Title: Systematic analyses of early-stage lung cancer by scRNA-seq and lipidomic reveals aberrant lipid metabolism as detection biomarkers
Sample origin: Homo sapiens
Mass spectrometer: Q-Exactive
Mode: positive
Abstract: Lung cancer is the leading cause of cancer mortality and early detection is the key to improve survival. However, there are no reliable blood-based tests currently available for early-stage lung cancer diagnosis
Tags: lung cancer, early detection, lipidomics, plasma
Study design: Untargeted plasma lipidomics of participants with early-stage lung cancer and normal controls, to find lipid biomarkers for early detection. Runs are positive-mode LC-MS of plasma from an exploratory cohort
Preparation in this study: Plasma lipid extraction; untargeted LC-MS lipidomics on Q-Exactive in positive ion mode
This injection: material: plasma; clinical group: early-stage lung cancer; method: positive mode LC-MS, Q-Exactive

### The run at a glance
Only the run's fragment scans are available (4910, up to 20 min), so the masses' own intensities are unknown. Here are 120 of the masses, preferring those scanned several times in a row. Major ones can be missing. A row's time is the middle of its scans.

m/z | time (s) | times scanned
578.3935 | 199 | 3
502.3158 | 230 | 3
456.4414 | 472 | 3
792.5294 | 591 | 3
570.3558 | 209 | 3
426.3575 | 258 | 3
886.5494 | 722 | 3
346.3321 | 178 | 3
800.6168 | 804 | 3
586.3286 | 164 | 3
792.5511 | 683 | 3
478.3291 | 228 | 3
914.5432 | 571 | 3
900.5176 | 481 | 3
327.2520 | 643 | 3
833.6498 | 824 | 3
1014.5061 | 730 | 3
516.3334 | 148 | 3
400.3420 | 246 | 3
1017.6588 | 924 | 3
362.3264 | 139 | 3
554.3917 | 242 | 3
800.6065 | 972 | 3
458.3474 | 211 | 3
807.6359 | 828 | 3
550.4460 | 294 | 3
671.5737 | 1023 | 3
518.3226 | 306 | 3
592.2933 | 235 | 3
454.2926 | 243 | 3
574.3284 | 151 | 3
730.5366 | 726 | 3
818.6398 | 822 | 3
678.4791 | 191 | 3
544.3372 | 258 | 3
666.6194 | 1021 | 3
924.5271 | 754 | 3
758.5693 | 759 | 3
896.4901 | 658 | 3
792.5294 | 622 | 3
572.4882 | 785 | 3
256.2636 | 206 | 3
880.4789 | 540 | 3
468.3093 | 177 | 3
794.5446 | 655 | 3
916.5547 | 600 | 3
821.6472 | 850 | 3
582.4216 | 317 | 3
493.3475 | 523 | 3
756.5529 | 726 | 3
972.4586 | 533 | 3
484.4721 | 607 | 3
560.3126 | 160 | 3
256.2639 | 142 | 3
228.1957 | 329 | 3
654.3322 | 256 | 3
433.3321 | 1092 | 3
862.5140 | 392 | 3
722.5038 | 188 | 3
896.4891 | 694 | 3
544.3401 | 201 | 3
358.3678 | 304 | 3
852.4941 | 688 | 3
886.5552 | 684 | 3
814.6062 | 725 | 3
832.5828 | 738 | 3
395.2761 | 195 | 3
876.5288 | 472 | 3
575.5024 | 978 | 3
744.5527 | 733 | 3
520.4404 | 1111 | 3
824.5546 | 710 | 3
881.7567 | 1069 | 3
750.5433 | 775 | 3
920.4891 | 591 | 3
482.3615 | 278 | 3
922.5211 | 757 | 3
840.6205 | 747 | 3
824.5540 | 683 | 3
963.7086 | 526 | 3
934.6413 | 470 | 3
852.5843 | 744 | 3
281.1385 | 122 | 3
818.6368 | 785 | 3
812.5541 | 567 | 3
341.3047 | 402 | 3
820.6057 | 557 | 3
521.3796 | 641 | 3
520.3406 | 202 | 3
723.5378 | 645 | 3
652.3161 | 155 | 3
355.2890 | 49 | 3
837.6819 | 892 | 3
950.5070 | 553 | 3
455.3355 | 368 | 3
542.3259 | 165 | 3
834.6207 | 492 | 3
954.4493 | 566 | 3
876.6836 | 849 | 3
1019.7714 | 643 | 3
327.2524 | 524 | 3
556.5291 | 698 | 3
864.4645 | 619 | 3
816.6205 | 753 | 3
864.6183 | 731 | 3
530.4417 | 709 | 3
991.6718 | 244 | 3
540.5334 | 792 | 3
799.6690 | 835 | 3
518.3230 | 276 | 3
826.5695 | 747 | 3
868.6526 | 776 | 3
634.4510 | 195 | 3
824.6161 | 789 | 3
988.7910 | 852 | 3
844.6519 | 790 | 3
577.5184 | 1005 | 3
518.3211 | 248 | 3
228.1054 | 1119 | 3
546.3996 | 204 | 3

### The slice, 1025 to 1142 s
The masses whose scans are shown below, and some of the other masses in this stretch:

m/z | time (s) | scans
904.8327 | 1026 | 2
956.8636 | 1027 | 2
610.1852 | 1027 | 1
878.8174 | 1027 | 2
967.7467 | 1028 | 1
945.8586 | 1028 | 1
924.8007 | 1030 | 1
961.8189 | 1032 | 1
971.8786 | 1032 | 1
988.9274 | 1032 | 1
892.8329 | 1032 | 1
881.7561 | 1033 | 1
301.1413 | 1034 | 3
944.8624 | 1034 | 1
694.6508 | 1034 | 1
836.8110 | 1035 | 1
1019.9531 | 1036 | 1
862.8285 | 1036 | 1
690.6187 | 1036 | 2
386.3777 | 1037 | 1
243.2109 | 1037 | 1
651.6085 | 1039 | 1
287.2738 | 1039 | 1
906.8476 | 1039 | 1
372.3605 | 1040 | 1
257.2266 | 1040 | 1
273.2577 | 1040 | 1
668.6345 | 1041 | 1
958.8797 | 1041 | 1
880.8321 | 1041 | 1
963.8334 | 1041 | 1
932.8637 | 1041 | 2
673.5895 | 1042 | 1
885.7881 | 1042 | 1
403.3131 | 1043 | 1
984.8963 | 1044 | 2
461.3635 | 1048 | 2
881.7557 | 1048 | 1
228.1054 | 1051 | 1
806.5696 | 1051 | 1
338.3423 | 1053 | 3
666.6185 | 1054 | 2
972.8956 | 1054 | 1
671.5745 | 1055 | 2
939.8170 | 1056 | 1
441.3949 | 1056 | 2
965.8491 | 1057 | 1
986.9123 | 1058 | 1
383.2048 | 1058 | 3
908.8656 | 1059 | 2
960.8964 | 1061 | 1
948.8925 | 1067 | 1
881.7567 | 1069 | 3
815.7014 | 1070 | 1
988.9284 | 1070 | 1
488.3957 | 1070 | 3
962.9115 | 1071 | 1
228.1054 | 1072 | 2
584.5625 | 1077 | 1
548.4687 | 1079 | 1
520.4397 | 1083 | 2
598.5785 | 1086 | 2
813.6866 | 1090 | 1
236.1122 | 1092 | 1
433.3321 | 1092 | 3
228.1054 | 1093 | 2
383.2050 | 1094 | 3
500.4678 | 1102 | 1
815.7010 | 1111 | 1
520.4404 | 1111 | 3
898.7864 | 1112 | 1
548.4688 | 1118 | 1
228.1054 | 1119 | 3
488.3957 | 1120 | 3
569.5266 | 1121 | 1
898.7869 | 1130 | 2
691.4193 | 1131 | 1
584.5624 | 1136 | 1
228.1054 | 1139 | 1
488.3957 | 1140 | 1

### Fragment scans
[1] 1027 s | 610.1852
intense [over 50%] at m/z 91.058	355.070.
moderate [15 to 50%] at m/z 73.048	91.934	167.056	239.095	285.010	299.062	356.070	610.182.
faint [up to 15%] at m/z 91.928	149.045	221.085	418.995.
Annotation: Reads as siloxane background ion. Confidence 0.95.

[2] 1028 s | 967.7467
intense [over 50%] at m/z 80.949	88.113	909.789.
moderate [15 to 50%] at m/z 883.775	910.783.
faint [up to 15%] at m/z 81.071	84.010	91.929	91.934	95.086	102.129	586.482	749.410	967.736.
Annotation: Fragments with one fitting formula: 102.129 C6H16N+, 88.113 C5H14N+.

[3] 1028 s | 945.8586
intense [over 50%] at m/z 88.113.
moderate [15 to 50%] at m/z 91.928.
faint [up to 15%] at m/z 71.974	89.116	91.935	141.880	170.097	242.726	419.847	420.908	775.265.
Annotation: Tentative composition C60H114NO6+. What was isolated is the M+1 isotope of that ion. Confidence 0.51.

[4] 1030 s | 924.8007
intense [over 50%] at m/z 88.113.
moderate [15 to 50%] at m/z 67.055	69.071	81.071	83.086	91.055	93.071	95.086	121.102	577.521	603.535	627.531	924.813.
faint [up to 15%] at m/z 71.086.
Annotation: Tentative composition C58H108NaO6+. What was isolated is the M+1 isotope of that ion. Confidence 0.73.

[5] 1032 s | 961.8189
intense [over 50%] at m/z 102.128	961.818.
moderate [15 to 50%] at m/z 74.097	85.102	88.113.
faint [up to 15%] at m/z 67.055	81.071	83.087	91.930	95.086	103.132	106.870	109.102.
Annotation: Composition C61H110NaO6+; not identified further. A better scan would help confirm this. Much of the strong signal is not assigned to this ion.

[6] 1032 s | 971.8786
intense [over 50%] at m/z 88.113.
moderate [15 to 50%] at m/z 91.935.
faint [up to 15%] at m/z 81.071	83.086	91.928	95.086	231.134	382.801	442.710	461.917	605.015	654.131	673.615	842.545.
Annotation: Composition C62H116NO6+; not identified further. Confidence 0.94. Likely class: Glycerolipids. What was isolated is the M+1 isotope of that ion.

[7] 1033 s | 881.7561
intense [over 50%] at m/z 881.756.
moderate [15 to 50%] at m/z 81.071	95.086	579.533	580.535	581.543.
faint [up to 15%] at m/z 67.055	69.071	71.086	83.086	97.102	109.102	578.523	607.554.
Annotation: Fragments with one fitting formula: 109.102 C8H13+, 97.102 C7H13+, 95.086 C7H11+, 83.086 C6H11+, 81.071 C6H9+, 71.086 C5H11+, 69.071 C5H9+, 67.055 C5H7+.

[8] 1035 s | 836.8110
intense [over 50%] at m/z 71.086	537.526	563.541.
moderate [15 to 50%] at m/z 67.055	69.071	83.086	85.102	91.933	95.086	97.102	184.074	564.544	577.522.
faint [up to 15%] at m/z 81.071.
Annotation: Fragments with one fitting formula: 97.102 C7H13+, 95.086 C7H11+, 85.102 C6H13+, 83.086 C6H11+, 81.071 C6H9+, 71.086 C5H11+, 69.071 C5H9+, 67.055 C5H7+.

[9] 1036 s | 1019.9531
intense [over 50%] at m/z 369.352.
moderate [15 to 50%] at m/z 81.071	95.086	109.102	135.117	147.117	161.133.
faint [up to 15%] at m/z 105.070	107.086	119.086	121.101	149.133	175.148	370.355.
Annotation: Fragments with one fitting formula: 119.086 C9H11+, 109.102 C8H13+, 107.086 C8H11+, 105.070 C8H9+, 95.086 C7H11+, 81.071 C6H9+.

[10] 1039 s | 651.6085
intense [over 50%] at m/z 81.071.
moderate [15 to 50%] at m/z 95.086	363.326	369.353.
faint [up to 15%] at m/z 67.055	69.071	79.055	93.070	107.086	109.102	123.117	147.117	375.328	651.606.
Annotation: Tentatively the lipid CE 18:1 (C45H78O2, [M+H]+). Confidence 0.59.
Fragment ions:
  67.055: C5H7+
  69.071: C5H9+
  79.055: C6H7+
  81.071: C6H9+
  93.070: C7H9+
  95.086: C7H11+
  107.086: C8H11+
  109.102: C8H13+
  123.117: C9H15+
  147.117: C11H15+
  363.326: C24H43O2+
  369.353: C27H45+
  375.328: C25H43O2+
  651.606: precursor

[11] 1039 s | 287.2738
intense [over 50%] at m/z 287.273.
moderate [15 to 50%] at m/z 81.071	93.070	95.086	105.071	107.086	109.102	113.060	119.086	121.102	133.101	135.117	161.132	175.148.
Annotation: Composition C21H35+; not identified further. Confidence 0.99.
Fragment ions:
  81.071: C6H9+
  93.070: C7H9+
  95.086: C7H11+
  105.071: C8H9+
  107.086: C8H11+
  109.102: C8H13+
  119.086: C9H11+
  121.102: C9H13+
  133.101: C10H13+
  135.117: C10H15+
  161.132: C12H17+
  175.148: C13H19+
  287.273: precursor

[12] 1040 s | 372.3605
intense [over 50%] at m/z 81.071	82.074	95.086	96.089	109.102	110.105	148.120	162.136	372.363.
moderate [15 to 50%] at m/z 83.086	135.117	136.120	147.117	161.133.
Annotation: Fragments with one fitting formula: 109.102 C8H13+, 95.086 C7H11+, 83.086 C6H11+, 81.071 C6H9+.

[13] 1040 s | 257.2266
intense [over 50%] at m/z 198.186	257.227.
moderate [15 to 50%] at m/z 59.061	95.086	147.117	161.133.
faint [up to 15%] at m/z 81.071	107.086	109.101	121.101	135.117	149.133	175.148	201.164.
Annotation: Composition C19H29+; not identified further.

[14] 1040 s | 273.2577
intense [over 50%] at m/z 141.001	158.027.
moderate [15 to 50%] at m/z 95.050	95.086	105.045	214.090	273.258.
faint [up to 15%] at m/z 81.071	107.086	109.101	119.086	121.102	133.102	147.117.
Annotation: Tentative composition C20H33+. Much of the strong signal is not assigned to this ion.

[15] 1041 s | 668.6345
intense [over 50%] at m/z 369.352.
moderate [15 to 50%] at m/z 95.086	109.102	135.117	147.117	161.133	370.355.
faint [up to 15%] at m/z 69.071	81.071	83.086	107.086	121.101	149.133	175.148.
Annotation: Comes out with scan 10, and together they fit one molecule, C45H78O2, as [M+H]+ there and [M+NH4]+ here. CE 18:1, C45H78O2, [M+NH4]+; cholesteryl ester by its class-specific fragments.
Fragment ions:
  69.071: C5H9+
  81.071: C6H9+
  83.086: C6H11+
  95.086: C7H11+
  107.086: C8H11+
  109.102: C8H13+
  121.101: C9H13+
  135.117: C10H15+
  147.117: C11H15+
  149.133: C11H17+
  161.133: C12H17+
  175.148: C13H19+
  369.352: C27H45+

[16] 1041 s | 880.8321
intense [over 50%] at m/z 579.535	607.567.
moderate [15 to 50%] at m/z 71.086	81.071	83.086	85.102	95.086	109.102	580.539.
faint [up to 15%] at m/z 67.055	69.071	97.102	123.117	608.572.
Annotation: triacylglycerol; TG 52:0; C55H106O6; [M+NH4]+. Sum composition; the individual chains are not resolved.
Fragment ions:
  67.055: C5H7+
  69.071: C5H9+
  71.086: C5H11+
  81.071: C6H9+
  83.086: C6H11+
  85.102: C6H13+
  95.086: C7H11+
  97.102: C7H13+
  109.102: C8H13+
  123.117: C9H15+
  579.535: C37H71O4+
  607.567: C39H75O4+

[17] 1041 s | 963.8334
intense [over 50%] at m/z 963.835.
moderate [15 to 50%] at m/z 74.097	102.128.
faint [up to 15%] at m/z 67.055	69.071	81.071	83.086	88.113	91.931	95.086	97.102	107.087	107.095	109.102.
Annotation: Tentative composition C61H112NaO6+. Confidence 0.77.
Fragment ions:
  67.055: C5H7+
  69.071: C5H9+
  81.071: C6H9+
  83.086: C6H11+
  95.086: C7H11+
  97.102: C7H13+
  107.087: C8H11+
  109.102: C8H13+
  963.835: precursor

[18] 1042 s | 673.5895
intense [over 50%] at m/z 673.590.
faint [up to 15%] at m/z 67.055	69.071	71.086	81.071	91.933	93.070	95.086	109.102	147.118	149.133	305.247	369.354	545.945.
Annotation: Comes out with scan 15, and the two masses fit one molecule, C45H78O2, as [M+NH4]+ there and [M+Na]+ here. So this ion is probably C45H78NaO2+.
Fragment ions:
  67.055: C5H7+
  69.071: C5H9+
  71.086: C5H11+
  81.071: C6H9+
  93.070: C7H9+
  95.086: C7H11+
  109.102: C8H13+
  147.118: C11H15+
  149.133: C11H17+
  673.590: precursor

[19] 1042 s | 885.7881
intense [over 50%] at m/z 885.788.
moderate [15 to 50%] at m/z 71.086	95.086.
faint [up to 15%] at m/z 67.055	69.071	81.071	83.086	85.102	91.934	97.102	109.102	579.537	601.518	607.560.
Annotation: Elutes with scan 16, and the two masses fit one molecule, C55H106O6, as [M+NH4]+ there and [M+Na]+ here. That would make the ion C55H106NaO6+.
Fragment ions:
  67.055: C5H7+
  69.071: C5H9+
  71.086: C5H11+
  81.071: C6H9+
  83.086: C6H11+
  85.102: C6H13+
  95.086: C7H11+
  97.102: C7H13+
  109.102: C8H13+
  601.518: C37H70NaO4+
  885.788: precursor

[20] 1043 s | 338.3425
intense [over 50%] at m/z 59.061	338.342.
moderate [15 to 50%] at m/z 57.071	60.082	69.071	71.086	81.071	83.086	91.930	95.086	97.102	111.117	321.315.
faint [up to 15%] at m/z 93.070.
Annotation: Likely formula C22H43NO ([M+H]+, ion C22H44NO+). Confidence 0.81.
Fragment ions:
  57.071: C4H9+
  60.082: C3H10N+
  69.071: C5H9+
  71.086: C5H11+
  81.071: C6H9+
  83.086: C6H11+
  93.070: C7H9+
  95.086: C7H11+
  97.102: C7H13+
  111.117: C8H15+
  321.315: C22H41O+ loss of NH3
  338.342: precursor

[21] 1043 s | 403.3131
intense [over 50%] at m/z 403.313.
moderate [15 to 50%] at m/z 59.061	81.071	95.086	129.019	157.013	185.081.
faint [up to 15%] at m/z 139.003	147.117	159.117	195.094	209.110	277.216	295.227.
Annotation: Fragments with one fitting formula: 95.086 C7H11+, 81.071 C6H9+, 59.061 C2H7N2+.

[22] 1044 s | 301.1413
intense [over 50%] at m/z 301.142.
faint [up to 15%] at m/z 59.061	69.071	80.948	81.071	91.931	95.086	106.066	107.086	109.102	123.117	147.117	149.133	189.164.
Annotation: Tentative composition C16H22NaO4+. A better scan would help confirm this.

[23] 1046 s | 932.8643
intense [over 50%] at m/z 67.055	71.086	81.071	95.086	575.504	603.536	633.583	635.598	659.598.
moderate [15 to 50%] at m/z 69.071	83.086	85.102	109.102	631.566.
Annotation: Composition C59H114NO6+; not identified further. Confidence 1.00.
Fragment ions:
  67.055: C5H7+
  69.071: C5H9+
  71.086: C5H11+
  81.071: C6H9+
  83.086: C6H11+
  85.102: C6H13+
  95.086: C7H11+
  109.102: C8H13+
  575.504: C37H67O4+
  603.536: C39H71O4+
  631.566: C41H75O4+
  633.583: C41H77O4+
  635.598: C41H79O4+
  659.598: C43H79O4+

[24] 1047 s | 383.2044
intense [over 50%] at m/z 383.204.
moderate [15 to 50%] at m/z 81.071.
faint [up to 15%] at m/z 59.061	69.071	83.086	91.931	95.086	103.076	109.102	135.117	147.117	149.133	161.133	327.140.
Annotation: Likely Tributyl citrate, CCCCOC(=O)CC(O)(CC(=O)OCCCC)C(=O)OCCCC (C18H32O7, [M+Na]+). Confidence 0.77.
Fragment ions:
  69.071: C5H9+
  81.071: C6H9+
  83.086: C6H11+
  95.086: C7H11+
  103.076: C5H11O2+
  109.102: C8H13+
  135.117: C10H15+
  147.117: C11H15+
  149.133: C11H17+
  161.133: C12H17+
  383.204: precursor
Ranked candidates for C18H32O7 [M+Na]+:
  Tributyl citrate, CCCCOC(=O)CC(O)(CC(=O)OCCCC)C(=O)OCCCC, p=0.77
  something else, p=0.23

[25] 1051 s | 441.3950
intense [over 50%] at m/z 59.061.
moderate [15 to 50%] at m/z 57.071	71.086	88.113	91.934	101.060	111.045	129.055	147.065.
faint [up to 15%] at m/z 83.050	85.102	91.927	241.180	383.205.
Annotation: Likely formula C27H52O4 ([M+H]+, ion C27H53O4+). Confidence 0.89. Likely class: Fatty Acyls.
Fragment ions:
  57.071: C4H9+
  71.086: C5H11+
  83.050: C5H7O+
  85.102: C6H13+
  101.060: C5H9O2+
  111.045: C6H7O2+
  129.055: C6H9O3+
  147.065: C6H11O4+
Ranked candidates for C27H52O4 [M+H]+:
  CCCCCCCCCCCCCOC(=O)CCCCC(=O)OCCCCCCCC (in silico), p=0.14
  something else, p=0.86

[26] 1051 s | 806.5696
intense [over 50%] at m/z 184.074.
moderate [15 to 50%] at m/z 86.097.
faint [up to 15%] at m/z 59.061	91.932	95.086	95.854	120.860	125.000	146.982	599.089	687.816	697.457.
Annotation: [M+H]+ of PC 38:6, C46H80NO8P. Confidence 0.95.
Fragment ions:
  86.097: C5H12N+
  125.000: C2H6O4P+
  184.074: C5H15NO4P+

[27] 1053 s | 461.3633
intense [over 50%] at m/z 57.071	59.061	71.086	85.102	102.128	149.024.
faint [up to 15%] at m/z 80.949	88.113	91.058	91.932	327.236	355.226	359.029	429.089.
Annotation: Likely formula C29H48O4 ([M+H]+, ion C29H49O4+). Confidence 0.87.
Fragment ions:
  57.071: C4H9+
  71.086: C5H11+
  85.102: C6H13+
  149.024: C8H5O3+

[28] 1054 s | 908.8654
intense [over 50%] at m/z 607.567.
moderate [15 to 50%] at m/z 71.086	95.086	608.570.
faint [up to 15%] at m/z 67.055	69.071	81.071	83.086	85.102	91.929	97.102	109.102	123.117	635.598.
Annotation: [M+NH4]+ of TG 54:0, C57H110O6 (rule-based lipid annotation).
Fragment ions:
  67.055: C5H7+
  69.071: C5H9+
  71.086: C5H11+
  81.071: C6H9+
  83.086: C6H11+
  85.102: C6H13+
  95.086: C7H11+
  97.102: C7H13+
  109.102: C8H13+
  123.117: C9H15+
  607.567: C39H75O4+
  635.598: C41H79O4+

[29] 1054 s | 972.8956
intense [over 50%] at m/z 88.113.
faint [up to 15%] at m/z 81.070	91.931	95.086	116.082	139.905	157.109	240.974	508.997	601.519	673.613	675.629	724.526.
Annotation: Composition C62H118NO6+; not identified further. Confidence 1.00.
Fragment ions:
  81.070: C6H9+
  95.086: C7H11+
  601.519: C39H69O4+
  673.613: C44H81O4+
  675.629: C44H83O4+

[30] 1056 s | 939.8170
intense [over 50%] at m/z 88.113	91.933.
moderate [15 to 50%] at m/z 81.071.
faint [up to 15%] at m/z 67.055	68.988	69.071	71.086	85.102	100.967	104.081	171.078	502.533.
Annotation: Fragments with one fitting formula: 104.081 C3H10N3O+, 88.113 C5H14N+, 85.102 C6H13+, 81.071 C6H9+, 71.086 C5H11+, 69.071 C5H9+, 67.055 C5H7+.

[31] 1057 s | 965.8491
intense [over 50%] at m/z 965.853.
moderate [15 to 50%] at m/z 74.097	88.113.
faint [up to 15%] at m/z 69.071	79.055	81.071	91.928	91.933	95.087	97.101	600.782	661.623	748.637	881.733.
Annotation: Composition C61H114NaO6+; not identified further. Another ion of the same compound would help confirm this.

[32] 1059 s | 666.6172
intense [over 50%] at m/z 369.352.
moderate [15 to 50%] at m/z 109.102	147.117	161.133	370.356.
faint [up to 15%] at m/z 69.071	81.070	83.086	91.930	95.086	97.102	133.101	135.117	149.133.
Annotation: [M+NH4]+ of CE 18:2, C45H76O2 (rule-based lipid annotation). The chain is known only by its carbons and double bonds.
Fragment ions:
  69.071: C5H9+
  81.070: C6H9+
  83.086: C6H11+
  95.086: C7H11+
  97.102: C7H13+
  109.102: C8H13+
  133.101: C10H13+
  135.117: C10H15+
  147.117: C11H15+
  149.133: C11H17+
  161.133: C12H17+
  369.352: C27H45+

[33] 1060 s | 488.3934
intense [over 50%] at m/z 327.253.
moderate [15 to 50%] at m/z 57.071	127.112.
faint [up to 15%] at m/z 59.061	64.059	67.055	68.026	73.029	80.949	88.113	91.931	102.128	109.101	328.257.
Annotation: Tentative composition C27H54NO6+.
Fragment ions:
  57.071: C4H9+
  67.055: C5H7+
  73.029: C3H5O2+
  109.101: C8H13+
  127.112: C8H15O+
  327.253: C19H35O4+

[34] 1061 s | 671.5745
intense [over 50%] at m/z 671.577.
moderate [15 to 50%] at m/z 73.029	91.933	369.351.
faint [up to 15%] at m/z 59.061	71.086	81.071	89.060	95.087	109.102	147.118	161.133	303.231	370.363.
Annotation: Elutes with scan 32, and together they fit one molecule, C45H76O2, as [M+NH4]+ there and [M+Na]+ here. So this ion is probably C45H76NaO2+.
Fragment ions:
  71.086: C5H11+
  73.029: C3H5O2+
  81.071: C6H9+
  95.087: C7H11+
  109.102: C8H13+
  147.118: C11H15+
  161.133: C12H17+
  671.577: precursor

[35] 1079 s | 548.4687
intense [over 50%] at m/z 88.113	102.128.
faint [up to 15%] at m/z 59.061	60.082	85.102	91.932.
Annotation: Formula candidates: C34H62NO4+ 0.58. Fragments with one fitting formula: 102.128 C6H16N+, 88.113 C5H14N+, 85.102 C6H13+.

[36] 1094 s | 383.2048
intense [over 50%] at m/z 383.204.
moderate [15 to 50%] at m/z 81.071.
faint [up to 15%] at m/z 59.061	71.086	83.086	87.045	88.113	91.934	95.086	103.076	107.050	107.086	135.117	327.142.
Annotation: Likely Tributyl citrate, CCCCOC(=O)CC(O)(CC(=O)OCCCC)C(=O)OCCCC (C18H32O7, [M+Na]+). Confidence 0.78.
Fragment ions:
  71.086: C5H11+
  81.071: C6H9+
  83.086: C6H11+
  87.045: C4H7O2+
  95.086: C7H11+
  103.076: C5H11O2+
  107.050: C7H7O+
  107.086: C8H11+
  135.117: C10H15+
  327.142: C14H24NaO7+ loss of C4H8
  383.204: precursor
Ranked candidates for C18H32O7 [M+Na]+:
  Tributyl citrate, CCCCOC(=O)CC(O)(CC(=O)OCCCC)C(=O)OCCCC, p=0.78
  something else, p=0.22

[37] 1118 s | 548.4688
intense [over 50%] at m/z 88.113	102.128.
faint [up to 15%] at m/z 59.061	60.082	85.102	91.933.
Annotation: Fragments with one fitting formula: 102.128 C6H16N+, 88.113 C5H14N+, 85.102 C6H13+, 59.061 C2H7N2+.

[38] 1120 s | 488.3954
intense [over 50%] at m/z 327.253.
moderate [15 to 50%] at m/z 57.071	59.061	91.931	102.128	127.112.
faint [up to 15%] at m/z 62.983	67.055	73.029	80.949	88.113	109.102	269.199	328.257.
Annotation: Tentative composition C27H54NO6+.
Fragment ions:
  57.071: C4H9+
  73.029: C3H5O2+
  109.102: C8H13+
  127.112: C8H15O+
  327.253: C19H35O4+

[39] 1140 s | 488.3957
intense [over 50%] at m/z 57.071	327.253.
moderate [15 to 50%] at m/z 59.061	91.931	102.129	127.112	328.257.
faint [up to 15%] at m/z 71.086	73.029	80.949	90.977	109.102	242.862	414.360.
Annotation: Tentative composition C27H54NO6+.
Fragment ions:
  57.071: C4H9+
  71.086: C5H11+
  73.029: C3H5O2+
  109.102: C8H13+
  127.112: C8H15O+
  327.253: C19H35O4+
  414.360: C24H48NO4+ loss of C3H6O2

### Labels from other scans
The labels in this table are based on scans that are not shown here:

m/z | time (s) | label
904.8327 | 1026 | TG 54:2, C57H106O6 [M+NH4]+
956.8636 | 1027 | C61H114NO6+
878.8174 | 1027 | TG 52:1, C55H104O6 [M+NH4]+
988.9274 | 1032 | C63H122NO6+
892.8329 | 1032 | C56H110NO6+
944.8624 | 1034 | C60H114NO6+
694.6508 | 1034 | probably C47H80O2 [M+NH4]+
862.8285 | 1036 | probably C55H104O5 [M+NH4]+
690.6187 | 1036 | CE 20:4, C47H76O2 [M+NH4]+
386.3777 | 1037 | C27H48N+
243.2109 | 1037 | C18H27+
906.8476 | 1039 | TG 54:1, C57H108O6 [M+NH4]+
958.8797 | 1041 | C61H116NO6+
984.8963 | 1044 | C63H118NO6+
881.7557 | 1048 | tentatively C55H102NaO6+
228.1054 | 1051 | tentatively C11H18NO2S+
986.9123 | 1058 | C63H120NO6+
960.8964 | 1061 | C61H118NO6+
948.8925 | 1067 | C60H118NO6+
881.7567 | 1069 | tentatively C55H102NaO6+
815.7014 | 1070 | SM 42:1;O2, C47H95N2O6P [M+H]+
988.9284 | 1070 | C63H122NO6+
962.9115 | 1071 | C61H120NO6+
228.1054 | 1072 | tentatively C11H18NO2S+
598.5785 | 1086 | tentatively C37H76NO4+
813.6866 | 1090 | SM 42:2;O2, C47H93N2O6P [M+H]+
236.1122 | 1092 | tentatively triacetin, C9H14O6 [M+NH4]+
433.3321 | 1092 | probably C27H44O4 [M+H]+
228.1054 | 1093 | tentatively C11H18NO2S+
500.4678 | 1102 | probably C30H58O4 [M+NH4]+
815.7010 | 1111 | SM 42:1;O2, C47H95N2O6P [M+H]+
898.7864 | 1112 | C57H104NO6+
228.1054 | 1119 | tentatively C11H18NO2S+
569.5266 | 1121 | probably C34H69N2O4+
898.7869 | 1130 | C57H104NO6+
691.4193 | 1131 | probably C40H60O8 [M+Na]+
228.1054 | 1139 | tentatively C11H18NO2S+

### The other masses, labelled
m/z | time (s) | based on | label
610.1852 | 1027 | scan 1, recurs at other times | probably a siloxane background ion (perhaps background, or a peak's tail)
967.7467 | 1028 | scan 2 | unknown
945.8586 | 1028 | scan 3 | perhaps an isotope peak of C60H114NO6+
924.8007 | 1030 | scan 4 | perhaps an isotope peak of C58H108NaO6+
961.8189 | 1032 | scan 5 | probably C61H110NaO6+ (the spectrum may be mixed)
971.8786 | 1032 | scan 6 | perhaps an isotope peak of C62H116NO6+
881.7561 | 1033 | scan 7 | unknown
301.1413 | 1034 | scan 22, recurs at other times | tentatively C16H22NaO4+ (perhaps background, or a peak's tail)
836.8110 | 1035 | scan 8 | unknown
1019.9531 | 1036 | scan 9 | unknown
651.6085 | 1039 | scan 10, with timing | probably [M+H]+ of the molecule that gives 668.6345 (CE 18:1)
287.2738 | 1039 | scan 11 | C21H35+
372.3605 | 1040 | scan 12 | unknown
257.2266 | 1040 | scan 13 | probably C19H29+
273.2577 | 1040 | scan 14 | tentatively C20H33+ (the spectrum may be mixed)
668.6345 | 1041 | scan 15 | CE 18:1, C45H78O2 [M+NH4]+
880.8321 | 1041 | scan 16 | TG 52:0, C55H106O6 [M+NH4]+
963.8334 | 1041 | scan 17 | tentatively C61H112NaO6+
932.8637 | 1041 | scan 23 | C59H114NO6+
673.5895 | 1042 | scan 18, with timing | probably [M+Na]+ of the molecule that gives 668.6345 (CE 18:1)
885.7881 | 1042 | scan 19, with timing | probably [M+Na]+ of the molecule that gives 880.8321 (TG 52:0)
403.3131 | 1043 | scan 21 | unknown
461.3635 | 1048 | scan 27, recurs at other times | probably C29H48O4 [M+H]+ (perhaps background, or a peak's tail)
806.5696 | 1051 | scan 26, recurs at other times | PC 38:6, C46H80NO8P [M+H]+ (perhaps background, or a peak's tail)
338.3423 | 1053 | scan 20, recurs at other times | probably C22H43NO [M+H]+ (perhaps background, or a peak's tail)
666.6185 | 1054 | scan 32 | CE 18:2, C45H76O2 [M+NH4]+
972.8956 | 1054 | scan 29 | C62H118NO6+
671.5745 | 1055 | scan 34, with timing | probably [M+Na]+ of the molecule that gives 666.6185 (CE 18:2)
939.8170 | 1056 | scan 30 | unknown
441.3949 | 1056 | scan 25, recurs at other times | probably C27H52O4 [M+H]+ (perhaps background, or a peak's tail)
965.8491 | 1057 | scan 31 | probably C61H114NaO6+
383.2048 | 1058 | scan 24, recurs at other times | likely Tributyl citrate, C18H32O7 [M+Na]+, usually a lab contaminant (perhaps background, or a peak's tail)
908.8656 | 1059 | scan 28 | TG 54:0, C57H110O6 [M+NH4]+
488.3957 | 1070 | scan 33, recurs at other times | tentatively C27H54NO6+ (perhaps background, or a peak's tail)
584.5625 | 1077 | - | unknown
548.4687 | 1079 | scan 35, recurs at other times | unknown (perhaps background, or a peak's tail)
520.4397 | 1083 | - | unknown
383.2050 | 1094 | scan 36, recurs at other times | likely Tributyl citrate, C18H32O7 [M+Na]+, usually a lab contaminant (perhaps background, or a peak's tail)
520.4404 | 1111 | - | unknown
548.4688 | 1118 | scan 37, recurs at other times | unknown (perhaps background, or a peak's tail)
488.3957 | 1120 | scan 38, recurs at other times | tentatively C27H54NO6+ (perhaps background, or a peak's tail)
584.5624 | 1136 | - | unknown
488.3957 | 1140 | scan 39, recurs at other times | tentatively C27H54NO6+ (perhaps background, or a peak's tail)

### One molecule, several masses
- At 1041 s, 3 masses probably come from one molecule, CE 18:1 (C45H78O2): 668.6345 [M+NH4]+, 651.6085 [M+H]+ and 673.5895 [M+Na]+.
- At 1041 s, 2 masses probably come from one molecule, TG 52:0 (C55H106O6): 880.8321 [M+NH4]+ and 885.7881 [M+Na]+.
- At 1054 s, 2 masses probably come from one molecule, CE 18:2 (C45H76O2): 666.6185 [M+NH4]+ and 671.5745 [M+Na]+.